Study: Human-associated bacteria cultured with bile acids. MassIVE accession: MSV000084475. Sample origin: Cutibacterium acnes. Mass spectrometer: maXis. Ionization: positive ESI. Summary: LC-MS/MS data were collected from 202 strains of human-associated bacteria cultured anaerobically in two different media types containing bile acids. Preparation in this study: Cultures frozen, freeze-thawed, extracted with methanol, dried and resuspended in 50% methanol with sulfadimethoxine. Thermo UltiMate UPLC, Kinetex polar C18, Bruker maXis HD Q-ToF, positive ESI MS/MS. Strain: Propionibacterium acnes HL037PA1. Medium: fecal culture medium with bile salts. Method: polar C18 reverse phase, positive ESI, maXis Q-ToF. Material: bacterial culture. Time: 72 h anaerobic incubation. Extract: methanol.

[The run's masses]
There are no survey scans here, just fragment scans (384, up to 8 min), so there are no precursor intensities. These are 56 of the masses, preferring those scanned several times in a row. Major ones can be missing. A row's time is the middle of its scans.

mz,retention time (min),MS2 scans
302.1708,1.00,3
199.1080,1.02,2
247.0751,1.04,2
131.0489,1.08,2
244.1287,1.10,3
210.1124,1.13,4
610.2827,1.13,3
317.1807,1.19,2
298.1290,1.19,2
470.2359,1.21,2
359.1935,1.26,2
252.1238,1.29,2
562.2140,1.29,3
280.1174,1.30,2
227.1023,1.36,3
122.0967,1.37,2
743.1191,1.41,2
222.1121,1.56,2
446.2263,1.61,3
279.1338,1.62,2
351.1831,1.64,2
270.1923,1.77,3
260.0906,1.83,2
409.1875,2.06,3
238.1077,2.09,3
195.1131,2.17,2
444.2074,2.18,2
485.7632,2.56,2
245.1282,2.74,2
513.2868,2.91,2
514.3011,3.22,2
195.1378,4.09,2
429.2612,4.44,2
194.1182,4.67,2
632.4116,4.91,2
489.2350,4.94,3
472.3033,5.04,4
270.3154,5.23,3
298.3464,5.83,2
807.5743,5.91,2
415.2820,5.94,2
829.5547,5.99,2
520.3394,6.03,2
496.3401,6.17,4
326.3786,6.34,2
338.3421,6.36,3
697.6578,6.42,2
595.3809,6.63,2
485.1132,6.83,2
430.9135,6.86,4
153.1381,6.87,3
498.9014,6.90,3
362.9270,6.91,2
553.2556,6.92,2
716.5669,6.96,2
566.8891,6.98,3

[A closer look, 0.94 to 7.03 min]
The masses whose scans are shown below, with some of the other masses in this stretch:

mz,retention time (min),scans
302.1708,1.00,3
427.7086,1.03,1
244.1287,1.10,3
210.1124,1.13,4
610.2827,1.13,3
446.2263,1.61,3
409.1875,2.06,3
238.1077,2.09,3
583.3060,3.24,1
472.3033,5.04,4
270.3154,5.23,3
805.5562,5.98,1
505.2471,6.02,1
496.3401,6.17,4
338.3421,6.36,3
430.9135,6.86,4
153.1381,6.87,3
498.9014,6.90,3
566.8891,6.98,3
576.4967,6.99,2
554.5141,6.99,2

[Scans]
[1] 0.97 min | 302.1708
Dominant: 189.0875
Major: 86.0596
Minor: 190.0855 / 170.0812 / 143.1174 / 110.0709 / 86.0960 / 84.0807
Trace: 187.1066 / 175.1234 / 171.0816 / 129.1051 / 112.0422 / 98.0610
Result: Likely formula C13H23N3O5 ([M+H]+, ion C13H24N3O5+). Class: Carboxylic acids and derivatives.
Annotated peaks: 84.0807 C5H10N+; 86.0596 C4H8NO+; 86.0960 C5H12N+; 98.0610 C5H8NO+; 110.0709 C5H8N3+ loss of C8H16O5; 143.1174 C7H15N2O+ loss of C6H9NO4; 170.0812 C8H12NO3+ loss of C5H12N2O2; 189.0875 C7H13N2O4+ loss of C6H11NO; 190.0855 C11H12NO2+

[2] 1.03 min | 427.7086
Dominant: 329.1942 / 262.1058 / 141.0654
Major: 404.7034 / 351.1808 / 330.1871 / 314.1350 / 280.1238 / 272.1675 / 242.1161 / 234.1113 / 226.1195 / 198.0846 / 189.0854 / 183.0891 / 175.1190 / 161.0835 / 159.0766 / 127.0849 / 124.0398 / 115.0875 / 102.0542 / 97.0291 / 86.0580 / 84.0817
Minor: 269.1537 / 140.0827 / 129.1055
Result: Small ions: 141.0654 C6H9N2O2+, 124.0398 C6H6NO2+, 115.0875 C5H11N2O+, 102.0542 C4H8NO2+, 97.0291 C5H5O2+, 84.0817 C5H10N+. Commonly read as 84.0817 (lysine or pipecolate immonium), though other structures fit. No confident formula. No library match.

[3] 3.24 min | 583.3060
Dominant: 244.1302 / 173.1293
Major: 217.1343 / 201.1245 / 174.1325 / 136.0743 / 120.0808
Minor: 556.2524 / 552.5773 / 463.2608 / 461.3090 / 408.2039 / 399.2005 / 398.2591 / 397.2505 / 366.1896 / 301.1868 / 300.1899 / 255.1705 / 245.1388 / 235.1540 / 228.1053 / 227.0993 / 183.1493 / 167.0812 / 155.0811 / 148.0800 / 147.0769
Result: Small ions: 120.0808 C8H10N+. Commonly read as 120.0808 (phenylalanine immonium), though other structures fit. No confident formula. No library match.

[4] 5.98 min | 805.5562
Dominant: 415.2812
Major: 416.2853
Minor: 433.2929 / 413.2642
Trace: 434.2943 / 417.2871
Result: Best ion formula, uncertain: C48H78NaO8+. Class: Steroids and steroid derivatives.
Candidates for C48H78O8 [M+Na]+, with the chance of each: 13% CC(CCC(=O)OC1CCC2(C)C(C1)CC(O)C1C2CC(O)C2(C)C(C(C)CCC(=O)O)CCC12)C1CCC2C3CCC4CC(O)CCC4(C)C3CC(O)C12C; 11% CC(CCC(=O)OC1CCC2(C)C(C1)CC(O)C1C2CC(O)C2(C)C(C(C)CCC(=O)O)CCC12)C1CCC2C3C(O)CC4CC(O)CCC4(C)C3CCC12C; 76% none of these
Annotated peaks: 413.2642 C24H38NaO4+; 415.2812 C24H40NaO4+

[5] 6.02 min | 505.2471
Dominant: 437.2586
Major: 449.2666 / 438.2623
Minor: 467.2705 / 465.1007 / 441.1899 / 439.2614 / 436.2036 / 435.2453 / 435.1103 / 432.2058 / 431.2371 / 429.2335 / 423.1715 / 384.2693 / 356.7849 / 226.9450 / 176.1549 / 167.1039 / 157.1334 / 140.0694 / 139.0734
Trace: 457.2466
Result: Tentatively Velusetrag, CC(C)n1c(=O)c(C(=O)NC2CC3CCC(C2)N3CC(O)CN(C)S(C)(=O)=O)cc2ccccc21 (C25H36N4O5S, [M+H]+). This scan alone may not settle the call.
Candidates for C25H36N4O5S [M+H]+, with the chance of each: 60% Velusetrag, CC(C)n1c(=O)c(C(=O)NC2CC3CCC(C2)N3CC(O)CN(C)S(C)(=O)=O)cc2ccccc21; 40% none of these
Annotated peaks: 157.1334 C8H17N2O+; 431.2371 C24H35N2O3S+ loss of CH2N2O2; 432.2058 C23H32N2O4S+•

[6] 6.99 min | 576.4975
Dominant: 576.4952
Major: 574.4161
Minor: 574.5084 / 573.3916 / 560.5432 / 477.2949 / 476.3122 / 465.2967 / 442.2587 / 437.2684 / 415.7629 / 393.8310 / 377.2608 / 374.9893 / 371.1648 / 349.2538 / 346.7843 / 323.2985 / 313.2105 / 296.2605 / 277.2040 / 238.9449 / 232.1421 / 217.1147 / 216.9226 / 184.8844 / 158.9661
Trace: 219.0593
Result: Ion formula C34H67NNaO4+; adduct and structure open. Another ion of the same compound would help confirm this.

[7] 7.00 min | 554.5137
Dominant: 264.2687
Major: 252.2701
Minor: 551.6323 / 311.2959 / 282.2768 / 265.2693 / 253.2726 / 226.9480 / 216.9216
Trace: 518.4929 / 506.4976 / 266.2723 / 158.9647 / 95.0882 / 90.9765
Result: Probably Cer 34:1;O3, C34H67NO4, as [M+H]+. This scan alone may not settle the call.
Annotated peaks: 264.2687 C18H34N+; 311.2959 C20H39O2+

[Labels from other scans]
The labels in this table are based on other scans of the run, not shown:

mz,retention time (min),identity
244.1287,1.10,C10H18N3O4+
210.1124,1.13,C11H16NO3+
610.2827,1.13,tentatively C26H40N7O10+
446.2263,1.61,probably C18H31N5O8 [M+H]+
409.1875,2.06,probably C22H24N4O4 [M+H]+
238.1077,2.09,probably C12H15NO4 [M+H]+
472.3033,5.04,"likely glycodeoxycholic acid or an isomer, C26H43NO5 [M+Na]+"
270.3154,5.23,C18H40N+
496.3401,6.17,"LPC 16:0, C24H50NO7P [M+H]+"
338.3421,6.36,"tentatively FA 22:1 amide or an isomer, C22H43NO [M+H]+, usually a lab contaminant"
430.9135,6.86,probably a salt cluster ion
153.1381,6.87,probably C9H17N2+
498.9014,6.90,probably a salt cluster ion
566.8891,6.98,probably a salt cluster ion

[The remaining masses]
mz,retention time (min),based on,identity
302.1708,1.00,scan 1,probably C13H23N3O5 [M+H]+
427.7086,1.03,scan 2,unlabelled
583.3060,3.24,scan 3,unlabelled
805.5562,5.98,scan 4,tentatively C48H78NaO8+
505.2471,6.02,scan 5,"tentatively Velusetrag, C25H36N4O5S [M+H]+"
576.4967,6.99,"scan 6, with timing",probably [M+Na]+ of the molecule that gives 554.5141 (likely Cer 34:1;O3)
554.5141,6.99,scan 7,"likely Cer 34:1;O3, C34H67NO4 [M+H]+"

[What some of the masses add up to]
- At 6.99 min, 2 masses probably come from one molecule, likely Cer 34:1;O3 (C34H67NO4): 554.5141 [M+H]+ and 576.4967 [M+Na]+.